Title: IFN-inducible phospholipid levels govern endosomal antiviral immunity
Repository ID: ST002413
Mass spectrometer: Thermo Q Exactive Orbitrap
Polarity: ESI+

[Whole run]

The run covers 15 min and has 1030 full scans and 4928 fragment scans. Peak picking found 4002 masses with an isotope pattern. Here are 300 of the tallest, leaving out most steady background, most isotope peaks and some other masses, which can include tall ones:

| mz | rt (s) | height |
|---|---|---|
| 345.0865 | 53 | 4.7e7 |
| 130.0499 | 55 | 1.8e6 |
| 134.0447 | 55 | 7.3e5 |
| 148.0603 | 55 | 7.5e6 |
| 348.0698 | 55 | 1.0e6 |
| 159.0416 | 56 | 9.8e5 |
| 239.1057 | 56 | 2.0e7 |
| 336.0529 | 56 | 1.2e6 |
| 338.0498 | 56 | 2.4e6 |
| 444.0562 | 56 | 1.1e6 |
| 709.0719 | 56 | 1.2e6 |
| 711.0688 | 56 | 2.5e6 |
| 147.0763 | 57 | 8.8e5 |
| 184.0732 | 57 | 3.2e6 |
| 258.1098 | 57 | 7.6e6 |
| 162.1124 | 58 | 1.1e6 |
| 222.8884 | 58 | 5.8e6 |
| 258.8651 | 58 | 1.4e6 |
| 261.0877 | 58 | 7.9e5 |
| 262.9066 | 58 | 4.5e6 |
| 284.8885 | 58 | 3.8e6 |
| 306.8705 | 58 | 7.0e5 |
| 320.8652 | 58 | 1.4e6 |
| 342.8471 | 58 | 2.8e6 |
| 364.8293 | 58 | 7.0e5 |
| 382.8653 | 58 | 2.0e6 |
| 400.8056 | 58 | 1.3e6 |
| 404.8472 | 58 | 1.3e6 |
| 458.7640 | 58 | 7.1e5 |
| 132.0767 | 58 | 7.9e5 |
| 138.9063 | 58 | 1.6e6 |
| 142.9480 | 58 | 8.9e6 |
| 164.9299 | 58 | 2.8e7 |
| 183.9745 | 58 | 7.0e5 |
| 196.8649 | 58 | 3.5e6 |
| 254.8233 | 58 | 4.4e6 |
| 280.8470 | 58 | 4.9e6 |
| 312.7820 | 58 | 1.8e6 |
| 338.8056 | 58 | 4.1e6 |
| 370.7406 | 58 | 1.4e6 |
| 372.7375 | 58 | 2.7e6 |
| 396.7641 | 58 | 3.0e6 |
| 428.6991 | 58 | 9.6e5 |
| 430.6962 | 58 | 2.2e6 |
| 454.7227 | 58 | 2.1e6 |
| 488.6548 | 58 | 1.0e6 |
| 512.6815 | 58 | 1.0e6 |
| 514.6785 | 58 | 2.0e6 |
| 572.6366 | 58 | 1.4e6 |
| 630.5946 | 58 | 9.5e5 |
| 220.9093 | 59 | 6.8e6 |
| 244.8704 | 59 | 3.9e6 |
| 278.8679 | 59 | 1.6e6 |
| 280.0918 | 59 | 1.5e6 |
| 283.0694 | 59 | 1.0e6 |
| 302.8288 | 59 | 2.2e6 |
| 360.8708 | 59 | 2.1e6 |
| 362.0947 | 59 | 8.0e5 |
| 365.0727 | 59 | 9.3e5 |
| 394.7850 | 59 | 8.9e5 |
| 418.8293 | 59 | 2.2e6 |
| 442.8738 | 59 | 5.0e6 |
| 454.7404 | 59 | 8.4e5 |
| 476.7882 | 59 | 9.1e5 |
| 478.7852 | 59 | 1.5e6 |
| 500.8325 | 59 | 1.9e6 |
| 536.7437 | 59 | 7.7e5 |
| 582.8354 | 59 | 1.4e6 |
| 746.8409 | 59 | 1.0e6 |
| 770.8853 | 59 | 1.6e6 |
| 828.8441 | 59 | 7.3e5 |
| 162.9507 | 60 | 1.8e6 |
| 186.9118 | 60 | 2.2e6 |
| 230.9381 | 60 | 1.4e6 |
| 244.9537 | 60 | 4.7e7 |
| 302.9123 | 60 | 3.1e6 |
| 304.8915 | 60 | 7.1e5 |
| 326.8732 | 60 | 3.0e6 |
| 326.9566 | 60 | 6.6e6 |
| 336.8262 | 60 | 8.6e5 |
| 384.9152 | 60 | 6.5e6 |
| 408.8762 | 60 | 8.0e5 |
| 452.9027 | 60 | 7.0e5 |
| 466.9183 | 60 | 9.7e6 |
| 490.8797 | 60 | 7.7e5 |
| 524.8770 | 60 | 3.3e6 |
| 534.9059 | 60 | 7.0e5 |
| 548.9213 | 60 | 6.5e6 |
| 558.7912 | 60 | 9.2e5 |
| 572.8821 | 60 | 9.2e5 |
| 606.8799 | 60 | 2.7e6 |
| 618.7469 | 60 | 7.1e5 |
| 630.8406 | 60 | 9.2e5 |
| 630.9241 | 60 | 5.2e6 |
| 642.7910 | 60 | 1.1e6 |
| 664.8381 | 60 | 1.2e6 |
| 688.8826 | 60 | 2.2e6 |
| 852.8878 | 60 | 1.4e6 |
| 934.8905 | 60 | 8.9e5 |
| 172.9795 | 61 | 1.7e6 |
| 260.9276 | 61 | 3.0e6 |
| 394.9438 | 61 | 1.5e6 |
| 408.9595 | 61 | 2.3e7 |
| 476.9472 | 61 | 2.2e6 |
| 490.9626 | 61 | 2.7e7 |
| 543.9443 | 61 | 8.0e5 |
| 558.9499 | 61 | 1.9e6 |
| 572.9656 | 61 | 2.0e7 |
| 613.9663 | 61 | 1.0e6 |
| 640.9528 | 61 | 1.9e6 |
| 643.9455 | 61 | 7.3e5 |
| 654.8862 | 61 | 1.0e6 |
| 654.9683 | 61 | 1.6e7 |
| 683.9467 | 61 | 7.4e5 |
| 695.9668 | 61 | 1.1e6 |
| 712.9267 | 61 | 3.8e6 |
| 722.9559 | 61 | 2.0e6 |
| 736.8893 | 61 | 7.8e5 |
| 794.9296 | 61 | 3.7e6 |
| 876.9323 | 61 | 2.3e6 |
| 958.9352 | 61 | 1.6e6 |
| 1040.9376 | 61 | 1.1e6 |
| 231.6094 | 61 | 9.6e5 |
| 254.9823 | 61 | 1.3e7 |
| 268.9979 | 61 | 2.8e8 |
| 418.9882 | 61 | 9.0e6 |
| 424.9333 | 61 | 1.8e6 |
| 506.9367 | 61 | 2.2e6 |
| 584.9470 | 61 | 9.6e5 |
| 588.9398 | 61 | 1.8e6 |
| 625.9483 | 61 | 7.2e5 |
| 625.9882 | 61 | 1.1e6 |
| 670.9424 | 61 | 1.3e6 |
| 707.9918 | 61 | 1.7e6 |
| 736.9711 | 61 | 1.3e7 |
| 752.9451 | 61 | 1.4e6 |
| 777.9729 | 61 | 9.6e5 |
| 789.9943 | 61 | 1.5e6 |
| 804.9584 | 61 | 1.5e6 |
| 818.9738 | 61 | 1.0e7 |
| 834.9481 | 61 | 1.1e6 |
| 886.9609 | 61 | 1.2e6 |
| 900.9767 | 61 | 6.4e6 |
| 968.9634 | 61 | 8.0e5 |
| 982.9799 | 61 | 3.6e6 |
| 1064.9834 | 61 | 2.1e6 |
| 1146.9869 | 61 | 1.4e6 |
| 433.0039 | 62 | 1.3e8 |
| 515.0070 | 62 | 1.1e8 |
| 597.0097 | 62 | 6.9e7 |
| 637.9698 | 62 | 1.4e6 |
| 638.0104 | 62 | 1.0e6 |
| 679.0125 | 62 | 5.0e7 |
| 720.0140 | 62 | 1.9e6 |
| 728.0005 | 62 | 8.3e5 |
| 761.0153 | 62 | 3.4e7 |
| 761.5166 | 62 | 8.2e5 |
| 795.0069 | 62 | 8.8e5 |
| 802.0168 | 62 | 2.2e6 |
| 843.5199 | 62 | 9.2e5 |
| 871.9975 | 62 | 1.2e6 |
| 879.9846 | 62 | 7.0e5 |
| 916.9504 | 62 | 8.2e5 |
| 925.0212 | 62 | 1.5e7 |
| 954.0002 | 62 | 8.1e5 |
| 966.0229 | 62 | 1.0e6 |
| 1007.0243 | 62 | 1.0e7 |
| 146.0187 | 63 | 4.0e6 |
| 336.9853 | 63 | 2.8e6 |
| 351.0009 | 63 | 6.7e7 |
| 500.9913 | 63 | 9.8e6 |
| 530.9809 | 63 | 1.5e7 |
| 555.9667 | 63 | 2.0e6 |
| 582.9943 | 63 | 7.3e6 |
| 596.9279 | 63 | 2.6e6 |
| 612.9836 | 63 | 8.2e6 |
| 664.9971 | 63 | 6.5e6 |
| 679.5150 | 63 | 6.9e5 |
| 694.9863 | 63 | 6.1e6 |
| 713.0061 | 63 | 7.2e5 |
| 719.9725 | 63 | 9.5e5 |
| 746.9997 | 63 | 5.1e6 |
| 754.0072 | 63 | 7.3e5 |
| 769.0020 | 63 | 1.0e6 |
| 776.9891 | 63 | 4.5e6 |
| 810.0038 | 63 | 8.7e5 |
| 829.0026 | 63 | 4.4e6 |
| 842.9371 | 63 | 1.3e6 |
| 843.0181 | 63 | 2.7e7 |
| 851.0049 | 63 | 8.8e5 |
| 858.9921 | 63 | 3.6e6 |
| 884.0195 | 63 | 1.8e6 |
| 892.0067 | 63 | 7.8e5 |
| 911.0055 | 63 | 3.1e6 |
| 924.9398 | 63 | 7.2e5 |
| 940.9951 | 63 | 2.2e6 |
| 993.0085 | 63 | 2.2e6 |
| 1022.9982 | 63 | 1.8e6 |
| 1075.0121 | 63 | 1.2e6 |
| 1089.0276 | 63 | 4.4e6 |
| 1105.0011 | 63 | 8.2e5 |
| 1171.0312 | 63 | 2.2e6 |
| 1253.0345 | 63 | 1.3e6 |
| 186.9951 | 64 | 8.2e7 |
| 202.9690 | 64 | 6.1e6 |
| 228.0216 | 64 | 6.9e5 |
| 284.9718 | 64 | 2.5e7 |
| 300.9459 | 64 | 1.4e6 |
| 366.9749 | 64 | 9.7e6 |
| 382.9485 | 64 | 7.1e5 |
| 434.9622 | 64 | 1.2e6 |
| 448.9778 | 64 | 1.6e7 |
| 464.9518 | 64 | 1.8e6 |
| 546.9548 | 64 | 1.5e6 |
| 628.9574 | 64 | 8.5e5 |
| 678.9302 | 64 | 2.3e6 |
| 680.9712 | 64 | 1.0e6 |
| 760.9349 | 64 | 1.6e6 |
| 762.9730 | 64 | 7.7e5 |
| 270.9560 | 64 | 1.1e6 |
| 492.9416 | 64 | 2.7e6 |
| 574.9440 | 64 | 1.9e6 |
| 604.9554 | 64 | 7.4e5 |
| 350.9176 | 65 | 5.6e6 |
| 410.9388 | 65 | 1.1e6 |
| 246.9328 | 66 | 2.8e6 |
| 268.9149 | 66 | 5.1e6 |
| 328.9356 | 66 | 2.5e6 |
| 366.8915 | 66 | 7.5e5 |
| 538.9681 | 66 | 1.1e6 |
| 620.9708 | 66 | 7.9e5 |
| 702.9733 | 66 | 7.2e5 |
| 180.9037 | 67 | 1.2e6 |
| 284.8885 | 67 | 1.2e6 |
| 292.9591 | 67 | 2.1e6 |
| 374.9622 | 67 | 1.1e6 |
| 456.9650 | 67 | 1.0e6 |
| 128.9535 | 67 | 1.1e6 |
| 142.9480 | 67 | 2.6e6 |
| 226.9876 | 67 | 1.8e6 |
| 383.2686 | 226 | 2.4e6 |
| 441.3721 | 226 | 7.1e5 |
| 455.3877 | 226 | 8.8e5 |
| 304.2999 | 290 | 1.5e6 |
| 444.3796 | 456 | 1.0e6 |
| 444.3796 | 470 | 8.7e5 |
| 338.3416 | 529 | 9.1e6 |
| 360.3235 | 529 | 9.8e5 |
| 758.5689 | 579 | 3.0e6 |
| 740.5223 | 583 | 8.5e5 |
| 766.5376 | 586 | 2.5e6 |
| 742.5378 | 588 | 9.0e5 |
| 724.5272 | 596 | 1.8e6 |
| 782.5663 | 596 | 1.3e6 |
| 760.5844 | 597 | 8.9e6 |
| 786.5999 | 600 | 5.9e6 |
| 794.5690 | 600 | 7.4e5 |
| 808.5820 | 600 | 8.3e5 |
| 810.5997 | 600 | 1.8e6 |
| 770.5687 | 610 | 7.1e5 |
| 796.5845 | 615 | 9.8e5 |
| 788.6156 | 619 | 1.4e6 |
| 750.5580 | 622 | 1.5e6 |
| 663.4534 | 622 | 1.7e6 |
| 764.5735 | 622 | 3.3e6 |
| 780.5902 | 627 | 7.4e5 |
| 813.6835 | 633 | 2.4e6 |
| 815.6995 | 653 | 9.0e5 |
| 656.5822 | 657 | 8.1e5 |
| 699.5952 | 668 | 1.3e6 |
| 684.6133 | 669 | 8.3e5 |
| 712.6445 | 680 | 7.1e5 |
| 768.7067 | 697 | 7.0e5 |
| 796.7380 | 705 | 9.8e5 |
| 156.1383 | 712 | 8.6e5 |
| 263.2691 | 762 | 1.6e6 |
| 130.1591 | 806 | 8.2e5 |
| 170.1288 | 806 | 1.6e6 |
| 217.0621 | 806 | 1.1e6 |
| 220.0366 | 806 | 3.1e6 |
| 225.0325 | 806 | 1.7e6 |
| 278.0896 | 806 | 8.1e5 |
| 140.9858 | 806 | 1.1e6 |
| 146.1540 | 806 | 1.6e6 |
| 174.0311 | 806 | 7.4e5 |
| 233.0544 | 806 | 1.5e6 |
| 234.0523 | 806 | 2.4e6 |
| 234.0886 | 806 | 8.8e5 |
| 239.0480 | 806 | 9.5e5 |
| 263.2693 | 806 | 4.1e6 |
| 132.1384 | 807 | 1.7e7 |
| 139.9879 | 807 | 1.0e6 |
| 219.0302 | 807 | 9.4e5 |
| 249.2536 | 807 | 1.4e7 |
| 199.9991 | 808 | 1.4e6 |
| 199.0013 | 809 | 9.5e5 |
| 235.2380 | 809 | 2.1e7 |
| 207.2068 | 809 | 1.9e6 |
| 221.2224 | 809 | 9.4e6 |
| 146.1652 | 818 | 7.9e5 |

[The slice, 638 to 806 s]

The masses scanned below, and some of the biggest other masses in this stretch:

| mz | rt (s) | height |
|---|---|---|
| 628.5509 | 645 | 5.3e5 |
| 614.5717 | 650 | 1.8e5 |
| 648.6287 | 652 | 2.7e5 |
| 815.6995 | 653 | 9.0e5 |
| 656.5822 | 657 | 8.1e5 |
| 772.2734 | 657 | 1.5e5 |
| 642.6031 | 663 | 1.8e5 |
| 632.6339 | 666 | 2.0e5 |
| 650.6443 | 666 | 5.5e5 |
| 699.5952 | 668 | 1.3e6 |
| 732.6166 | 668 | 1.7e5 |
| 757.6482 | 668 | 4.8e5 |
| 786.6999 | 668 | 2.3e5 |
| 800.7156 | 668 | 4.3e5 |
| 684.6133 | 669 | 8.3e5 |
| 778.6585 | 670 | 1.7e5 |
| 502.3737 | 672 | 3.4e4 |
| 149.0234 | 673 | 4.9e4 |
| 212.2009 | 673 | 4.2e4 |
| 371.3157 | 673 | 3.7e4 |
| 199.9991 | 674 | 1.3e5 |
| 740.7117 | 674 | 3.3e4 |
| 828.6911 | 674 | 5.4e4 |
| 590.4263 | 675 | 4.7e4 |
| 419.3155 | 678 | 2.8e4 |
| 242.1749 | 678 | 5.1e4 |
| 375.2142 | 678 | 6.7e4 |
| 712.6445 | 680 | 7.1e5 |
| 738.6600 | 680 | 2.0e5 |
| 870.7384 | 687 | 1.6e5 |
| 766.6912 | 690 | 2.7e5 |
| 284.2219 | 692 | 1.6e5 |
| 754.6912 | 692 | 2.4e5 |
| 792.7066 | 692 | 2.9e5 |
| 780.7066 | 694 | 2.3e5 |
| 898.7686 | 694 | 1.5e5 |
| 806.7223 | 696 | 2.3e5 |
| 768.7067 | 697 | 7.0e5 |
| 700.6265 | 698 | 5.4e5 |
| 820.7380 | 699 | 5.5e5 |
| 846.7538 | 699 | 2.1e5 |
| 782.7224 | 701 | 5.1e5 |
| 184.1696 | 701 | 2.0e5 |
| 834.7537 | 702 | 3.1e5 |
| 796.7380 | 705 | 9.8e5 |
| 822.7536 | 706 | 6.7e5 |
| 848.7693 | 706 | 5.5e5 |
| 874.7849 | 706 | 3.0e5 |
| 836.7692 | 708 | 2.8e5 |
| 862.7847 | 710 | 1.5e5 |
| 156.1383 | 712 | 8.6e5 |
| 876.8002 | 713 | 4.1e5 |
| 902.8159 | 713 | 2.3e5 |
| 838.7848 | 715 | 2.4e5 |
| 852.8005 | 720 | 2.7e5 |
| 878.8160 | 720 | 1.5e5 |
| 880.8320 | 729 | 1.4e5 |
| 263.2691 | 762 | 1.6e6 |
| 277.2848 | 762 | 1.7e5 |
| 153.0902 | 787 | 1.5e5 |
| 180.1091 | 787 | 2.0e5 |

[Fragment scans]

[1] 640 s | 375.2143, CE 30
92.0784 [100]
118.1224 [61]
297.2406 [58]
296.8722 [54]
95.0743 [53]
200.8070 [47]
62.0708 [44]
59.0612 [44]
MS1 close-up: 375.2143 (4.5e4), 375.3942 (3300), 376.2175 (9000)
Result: Composition C17H36KO6+; not identified further. Another ion of the same compound would help confirm this. Some main peaks are unassigned, so the spectrum may be mixed.

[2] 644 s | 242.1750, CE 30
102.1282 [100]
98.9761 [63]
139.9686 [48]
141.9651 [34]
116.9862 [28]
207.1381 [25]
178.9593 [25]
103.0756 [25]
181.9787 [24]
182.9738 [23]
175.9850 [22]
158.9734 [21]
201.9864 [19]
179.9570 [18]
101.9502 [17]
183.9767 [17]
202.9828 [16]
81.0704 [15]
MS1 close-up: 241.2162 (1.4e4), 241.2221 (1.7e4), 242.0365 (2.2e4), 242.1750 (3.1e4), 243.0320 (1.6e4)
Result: Ion formula probably C13H24NO3+. Some main peaks are unassigned, so the spectrum may be mixed. The spectrum may be mixed.

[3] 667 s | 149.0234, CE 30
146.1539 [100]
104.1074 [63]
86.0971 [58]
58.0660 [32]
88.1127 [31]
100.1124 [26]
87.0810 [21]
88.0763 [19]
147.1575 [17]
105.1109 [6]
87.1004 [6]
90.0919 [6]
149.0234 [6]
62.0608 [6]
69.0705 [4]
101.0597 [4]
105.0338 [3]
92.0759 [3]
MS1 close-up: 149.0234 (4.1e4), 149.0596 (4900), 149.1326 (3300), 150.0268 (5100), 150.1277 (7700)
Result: Unknown.

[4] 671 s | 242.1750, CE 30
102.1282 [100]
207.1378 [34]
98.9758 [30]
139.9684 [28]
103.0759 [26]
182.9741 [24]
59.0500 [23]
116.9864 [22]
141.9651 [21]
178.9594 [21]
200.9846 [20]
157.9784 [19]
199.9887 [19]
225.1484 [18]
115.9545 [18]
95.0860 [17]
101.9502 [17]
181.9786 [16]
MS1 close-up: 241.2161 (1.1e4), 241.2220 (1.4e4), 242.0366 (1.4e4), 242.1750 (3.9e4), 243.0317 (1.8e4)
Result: Composition C13H24NO3+; not identified further. Some main peaks are unassigned, so the spectrum may be mixed.

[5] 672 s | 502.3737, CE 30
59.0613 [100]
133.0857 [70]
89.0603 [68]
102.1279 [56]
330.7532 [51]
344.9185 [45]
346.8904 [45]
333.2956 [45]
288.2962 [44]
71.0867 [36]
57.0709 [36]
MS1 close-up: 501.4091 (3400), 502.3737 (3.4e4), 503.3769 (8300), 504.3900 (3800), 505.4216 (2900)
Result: Ion formula probably C27H52NO7+.

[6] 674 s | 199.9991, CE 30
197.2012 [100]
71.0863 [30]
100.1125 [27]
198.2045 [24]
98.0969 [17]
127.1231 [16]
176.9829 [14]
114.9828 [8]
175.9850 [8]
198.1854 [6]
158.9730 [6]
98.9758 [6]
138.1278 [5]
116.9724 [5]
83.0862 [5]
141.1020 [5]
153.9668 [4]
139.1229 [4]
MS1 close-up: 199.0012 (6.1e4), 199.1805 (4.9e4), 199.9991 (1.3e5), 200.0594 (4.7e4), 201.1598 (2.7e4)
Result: Unassigned. The spectrum may be mixed.

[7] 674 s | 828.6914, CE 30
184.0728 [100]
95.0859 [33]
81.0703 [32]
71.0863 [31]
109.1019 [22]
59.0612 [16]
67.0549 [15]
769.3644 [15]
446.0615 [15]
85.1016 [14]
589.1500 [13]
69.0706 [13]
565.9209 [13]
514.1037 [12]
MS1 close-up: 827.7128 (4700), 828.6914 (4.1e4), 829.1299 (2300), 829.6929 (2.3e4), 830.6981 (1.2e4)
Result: Low-mass fragments fit 109.1019 C8H13+, 95.0859 C7H11+, 85.1016 C6H13+, 81.0703 C6H9+, 71.0863 C5H11+, 69.0706 C5H9+, 67.0549 C5H7+, 59.0612 C2H7N2+.

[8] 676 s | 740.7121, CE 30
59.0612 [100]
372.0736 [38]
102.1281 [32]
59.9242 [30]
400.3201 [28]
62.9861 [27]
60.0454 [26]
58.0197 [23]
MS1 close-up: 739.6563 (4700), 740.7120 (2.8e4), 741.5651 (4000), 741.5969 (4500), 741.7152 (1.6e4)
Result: Low-mass fragments fit 102.1281 C6H16N+, 59.0612 C2H7N2+.

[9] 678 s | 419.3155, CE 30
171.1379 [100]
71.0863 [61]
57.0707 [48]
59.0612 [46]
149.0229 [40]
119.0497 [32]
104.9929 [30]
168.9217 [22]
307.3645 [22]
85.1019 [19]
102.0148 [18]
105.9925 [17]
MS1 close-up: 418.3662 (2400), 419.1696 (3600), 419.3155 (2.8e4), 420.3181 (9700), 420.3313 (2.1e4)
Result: Ion formula probably C26H43O4+. This spectrum alone may not be enough to confirm it.
Peaks:
- 57.0707: C4H9+
- 71.0863: C5H11+
- 85.1019: C6H13+
- 119.0497: C8H7O+
- 171.1379: C10H19O2+
Chance of each structure for C26H42O4 [M+H]+:
- 18% Diisononyl phthalate, CC(C)CCCCCCOC(=O)c1ccccc1C(=O)OCCCCCCC(C)C
- 10% Octyl decyl phthalate, CCCCCCCCCCOC(=O)c1ccccc1C(=O)OCCCCCCCC
- 8% Maxacalcitol, C=C1C(=CC=C2CCCC3(C)C2CCC3C(C)OCCC(C)(C)O)CC(O)CC1O
- 5% Dinonyl phthalate, CCCCCCCCCOC(=O)c1ccccc1C(=O)OCCCCCCCCC
- 59% not listed

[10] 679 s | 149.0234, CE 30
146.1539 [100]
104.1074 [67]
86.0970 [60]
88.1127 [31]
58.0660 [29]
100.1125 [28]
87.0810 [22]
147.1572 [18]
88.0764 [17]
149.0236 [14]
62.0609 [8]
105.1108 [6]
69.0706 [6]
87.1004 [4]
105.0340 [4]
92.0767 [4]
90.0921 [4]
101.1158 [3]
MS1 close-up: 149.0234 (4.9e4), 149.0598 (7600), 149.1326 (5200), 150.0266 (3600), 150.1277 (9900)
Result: No confident match or formula.

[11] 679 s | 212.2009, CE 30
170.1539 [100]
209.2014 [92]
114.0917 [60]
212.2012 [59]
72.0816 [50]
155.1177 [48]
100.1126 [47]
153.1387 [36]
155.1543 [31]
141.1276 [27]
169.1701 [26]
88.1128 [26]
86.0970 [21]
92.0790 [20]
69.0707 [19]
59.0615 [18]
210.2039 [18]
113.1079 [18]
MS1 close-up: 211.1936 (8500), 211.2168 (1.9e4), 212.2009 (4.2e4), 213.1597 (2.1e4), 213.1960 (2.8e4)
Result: C13H26NO+; most likely C13H25NO as [M+H]+. No structure assigned.

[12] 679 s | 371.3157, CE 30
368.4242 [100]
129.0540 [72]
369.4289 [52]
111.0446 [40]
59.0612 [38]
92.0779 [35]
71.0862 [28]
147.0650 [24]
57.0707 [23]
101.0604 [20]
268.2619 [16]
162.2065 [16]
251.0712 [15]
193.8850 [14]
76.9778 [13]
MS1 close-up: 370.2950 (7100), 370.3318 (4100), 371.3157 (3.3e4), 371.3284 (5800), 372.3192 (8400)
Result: Ion formula probably C22H43O4+. This spectrum alone may not be enough to confirm it. Some main peaks are unassigned, so the spectrum may be mixed.

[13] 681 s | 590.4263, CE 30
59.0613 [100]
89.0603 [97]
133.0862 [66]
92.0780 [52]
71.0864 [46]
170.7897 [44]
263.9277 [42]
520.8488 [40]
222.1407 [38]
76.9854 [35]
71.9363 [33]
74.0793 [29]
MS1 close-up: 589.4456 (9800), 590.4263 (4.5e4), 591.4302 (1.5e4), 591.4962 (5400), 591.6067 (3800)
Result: Ion formula probably C31H60NO9+. Some main peaks are unassigned, so the spectrum may be mixed.

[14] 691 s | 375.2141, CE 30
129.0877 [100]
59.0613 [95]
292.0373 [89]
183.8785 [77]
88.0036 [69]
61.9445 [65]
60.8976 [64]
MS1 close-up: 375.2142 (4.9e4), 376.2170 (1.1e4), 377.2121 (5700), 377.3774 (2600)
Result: Composition C17H36KO6+; not identified further. Another ion of the same compound would help confirm this. Some main peaks are unassigned, so the spectrum may be mixed.

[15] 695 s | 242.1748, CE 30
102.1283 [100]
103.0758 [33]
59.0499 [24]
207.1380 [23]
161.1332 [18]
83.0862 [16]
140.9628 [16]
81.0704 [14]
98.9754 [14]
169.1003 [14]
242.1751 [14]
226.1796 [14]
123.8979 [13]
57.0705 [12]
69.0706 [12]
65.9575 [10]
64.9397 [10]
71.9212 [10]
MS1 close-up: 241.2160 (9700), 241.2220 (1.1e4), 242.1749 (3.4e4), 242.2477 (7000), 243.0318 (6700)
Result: Ion formula probably C13H24NO3+.
Peaks:
- 57.0705: C4H9+
- 59.0499: C3H7O+
- 69.0706: C5H9+
- 81.0704: C6H9+
- 83.0862: C6H11+
- 103.0758: C5H11O2+
- 161.1332: C12H17+
- 207.1380: C13H19O2+ (loss of H2O + NH3)
- 242.1751: precursor

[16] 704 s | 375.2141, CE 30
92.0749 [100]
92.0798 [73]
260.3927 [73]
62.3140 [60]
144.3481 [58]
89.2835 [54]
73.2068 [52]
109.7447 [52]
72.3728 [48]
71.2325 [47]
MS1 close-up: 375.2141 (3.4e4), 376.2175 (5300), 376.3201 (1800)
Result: Composition C17H36KO6+; not identified further. Another ion of the same compound would help confirm this. Some main peaks are unassigned, so the spectrum may be mixed.

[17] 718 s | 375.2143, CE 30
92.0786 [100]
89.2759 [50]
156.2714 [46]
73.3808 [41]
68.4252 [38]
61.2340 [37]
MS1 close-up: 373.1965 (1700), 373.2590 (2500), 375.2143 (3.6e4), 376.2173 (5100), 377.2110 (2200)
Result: Composition C17H36KO6+; not identified further. Another ion of the same compound would help confirm this. Some main peaks are unassigned, so the spectrum may be mixed.

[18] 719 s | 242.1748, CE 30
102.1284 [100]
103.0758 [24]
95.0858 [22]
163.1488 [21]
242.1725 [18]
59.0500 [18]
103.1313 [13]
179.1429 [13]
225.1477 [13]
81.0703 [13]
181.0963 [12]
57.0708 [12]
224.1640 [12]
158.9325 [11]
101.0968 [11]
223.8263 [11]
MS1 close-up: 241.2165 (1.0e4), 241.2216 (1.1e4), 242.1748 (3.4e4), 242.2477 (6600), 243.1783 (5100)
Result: Ion formula probably C13H24NO3+.
Peaks:
- 57.0708: C4H9+
- 59.0500: C3H7O+
- 81.0703: C6H9+
- 95.0858: C7H11+
- 101.0968: C6H13O+
- 102.1284: C6H16N+
- 103.0758: C5H11O2+
- 163.1488: C12H19+ (loss of CH5NO3)
- 179.1429: C12H19O+ (loss of CH5NO2)

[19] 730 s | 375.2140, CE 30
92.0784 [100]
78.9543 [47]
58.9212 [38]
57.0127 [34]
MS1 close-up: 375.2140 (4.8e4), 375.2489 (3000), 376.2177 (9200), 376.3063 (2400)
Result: Composition C17H36KO6+; not identified further. Another ion of the same compound would help confirm this. Some main peaks are unassigned, so the spectrum may be mixed.

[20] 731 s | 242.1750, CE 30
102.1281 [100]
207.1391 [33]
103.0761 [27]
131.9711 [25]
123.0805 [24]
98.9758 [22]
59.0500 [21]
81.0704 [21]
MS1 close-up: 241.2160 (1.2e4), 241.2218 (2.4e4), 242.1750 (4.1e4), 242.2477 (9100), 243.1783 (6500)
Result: Ion formula probably C13H24NO3+.
Peaks:
- 59.0500: C3H7O+
- 81.0704: C6H9+
- 103.0761: C5H11O2+
- 123.0805: C8H11O+
- 207.1391: C13H19O2+ (loss of H2O + NH3)

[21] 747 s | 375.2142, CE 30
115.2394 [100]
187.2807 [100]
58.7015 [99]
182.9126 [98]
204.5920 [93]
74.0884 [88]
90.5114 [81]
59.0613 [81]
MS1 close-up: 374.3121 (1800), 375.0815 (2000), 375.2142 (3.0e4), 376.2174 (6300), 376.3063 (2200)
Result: Composition C17H36KO6+; not identified further. Another ion of the same compound would help confirm this. Some main peaks are unassigned, so the spectrum may be mixed.

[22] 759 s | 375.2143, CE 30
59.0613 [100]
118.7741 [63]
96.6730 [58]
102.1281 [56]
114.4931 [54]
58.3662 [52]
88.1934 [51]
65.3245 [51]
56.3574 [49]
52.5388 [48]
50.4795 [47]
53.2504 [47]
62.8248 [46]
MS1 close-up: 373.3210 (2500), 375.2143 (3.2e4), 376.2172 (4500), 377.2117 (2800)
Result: Composition C17H36KO6+; not identified further. Another ion of the same compound would help confirm this. Some main peaks are unassigned, so the spectrum may be mixed.

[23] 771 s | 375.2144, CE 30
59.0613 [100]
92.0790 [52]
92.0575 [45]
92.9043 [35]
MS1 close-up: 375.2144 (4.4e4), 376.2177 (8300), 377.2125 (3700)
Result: Ion formula probably C17H36KO6+. Another ion of the same compound would help confirm this. Some main peaks are unassigned, so the spectrum may be mixed.

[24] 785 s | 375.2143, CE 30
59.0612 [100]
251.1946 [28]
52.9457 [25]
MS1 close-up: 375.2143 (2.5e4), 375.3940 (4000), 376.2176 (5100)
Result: Ion formula probably C17H36KO6+. Another ion of the same compound would help confirm this. Some main peaks are unassigned, so the spectrum may be mixed.

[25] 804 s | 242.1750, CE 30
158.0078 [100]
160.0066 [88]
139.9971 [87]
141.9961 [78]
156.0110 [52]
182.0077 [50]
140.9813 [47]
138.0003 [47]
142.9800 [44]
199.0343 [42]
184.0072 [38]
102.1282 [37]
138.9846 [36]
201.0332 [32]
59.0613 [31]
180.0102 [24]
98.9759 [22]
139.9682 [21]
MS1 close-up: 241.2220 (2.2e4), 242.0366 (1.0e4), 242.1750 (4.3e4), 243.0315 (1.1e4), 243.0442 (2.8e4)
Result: Ion formula probably C13H24NO3+. This spectrum alone may not be enough to confirm it. Some main peaks are unassigned, so the spectrum may be mixed.

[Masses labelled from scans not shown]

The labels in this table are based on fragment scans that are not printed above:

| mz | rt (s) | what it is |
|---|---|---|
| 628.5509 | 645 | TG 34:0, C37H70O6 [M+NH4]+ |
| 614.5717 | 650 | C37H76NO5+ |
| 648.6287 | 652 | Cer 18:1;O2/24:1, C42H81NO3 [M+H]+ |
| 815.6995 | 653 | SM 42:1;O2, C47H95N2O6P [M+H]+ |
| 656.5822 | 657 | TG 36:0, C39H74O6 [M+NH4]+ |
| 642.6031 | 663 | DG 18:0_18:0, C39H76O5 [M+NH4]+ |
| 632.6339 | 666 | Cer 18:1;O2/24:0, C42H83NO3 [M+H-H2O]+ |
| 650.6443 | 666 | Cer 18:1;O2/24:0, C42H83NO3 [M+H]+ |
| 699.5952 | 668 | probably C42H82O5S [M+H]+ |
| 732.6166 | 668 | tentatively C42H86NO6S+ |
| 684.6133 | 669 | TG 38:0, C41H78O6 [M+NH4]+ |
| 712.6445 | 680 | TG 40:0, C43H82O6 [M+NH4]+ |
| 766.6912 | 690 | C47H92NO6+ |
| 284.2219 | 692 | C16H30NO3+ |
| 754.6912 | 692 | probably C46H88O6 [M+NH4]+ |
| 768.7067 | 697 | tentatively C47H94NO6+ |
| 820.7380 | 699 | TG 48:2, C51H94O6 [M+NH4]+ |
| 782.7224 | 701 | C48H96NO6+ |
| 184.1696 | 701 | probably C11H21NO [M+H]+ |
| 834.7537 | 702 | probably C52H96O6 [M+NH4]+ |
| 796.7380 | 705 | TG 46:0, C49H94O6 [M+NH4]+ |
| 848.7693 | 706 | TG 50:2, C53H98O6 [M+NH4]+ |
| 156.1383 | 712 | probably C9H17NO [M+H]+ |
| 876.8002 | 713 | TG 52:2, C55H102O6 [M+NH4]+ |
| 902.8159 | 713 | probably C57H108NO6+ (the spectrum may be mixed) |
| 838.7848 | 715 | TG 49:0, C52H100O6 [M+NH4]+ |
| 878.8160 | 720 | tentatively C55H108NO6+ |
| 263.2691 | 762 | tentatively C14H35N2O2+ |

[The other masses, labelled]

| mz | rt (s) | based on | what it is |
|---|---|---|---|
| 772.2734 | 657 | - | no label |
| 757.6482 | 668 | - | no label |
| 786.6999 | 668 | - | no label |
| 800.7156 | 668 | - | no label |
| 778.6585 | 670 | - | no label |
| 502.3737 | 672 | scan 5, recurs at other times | tentatively C27H52NO7+ (perhaps background, or a peak's tail) |
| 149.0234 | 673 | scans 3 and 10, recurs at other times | no label (perhaps background, or a peak's tail) |
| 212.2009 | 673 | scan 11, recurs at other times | probably C13H25NO [M+H]+ (perhaps background, or a peak's tail) |
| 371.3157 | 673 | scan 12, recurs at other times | tentatively C22H43O4+ (the spectrum may be mixed) (perhaps background, or a peak's tail) |
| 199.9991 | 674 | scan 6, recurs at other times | no label (perhaps background, or a peak's tail) |
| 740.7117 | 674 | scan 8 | no label |
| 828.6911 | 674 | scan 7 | no label |
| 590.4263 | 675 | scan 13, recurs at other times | tentatively C31H60NO9+ (the spectrum may be mixed) (perhaps background, or a peak's tail) |
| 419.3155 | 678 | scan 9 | tentatively C26H43O4+ |
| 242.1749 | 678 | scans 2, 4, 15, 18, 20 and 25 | tentatively C13H24NO3+ (the spectrum may be mixed) |
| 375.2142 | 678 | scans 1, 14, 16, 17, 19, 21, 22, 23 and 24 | probably C17H36KO6+ (the spectrum may be mixed) |
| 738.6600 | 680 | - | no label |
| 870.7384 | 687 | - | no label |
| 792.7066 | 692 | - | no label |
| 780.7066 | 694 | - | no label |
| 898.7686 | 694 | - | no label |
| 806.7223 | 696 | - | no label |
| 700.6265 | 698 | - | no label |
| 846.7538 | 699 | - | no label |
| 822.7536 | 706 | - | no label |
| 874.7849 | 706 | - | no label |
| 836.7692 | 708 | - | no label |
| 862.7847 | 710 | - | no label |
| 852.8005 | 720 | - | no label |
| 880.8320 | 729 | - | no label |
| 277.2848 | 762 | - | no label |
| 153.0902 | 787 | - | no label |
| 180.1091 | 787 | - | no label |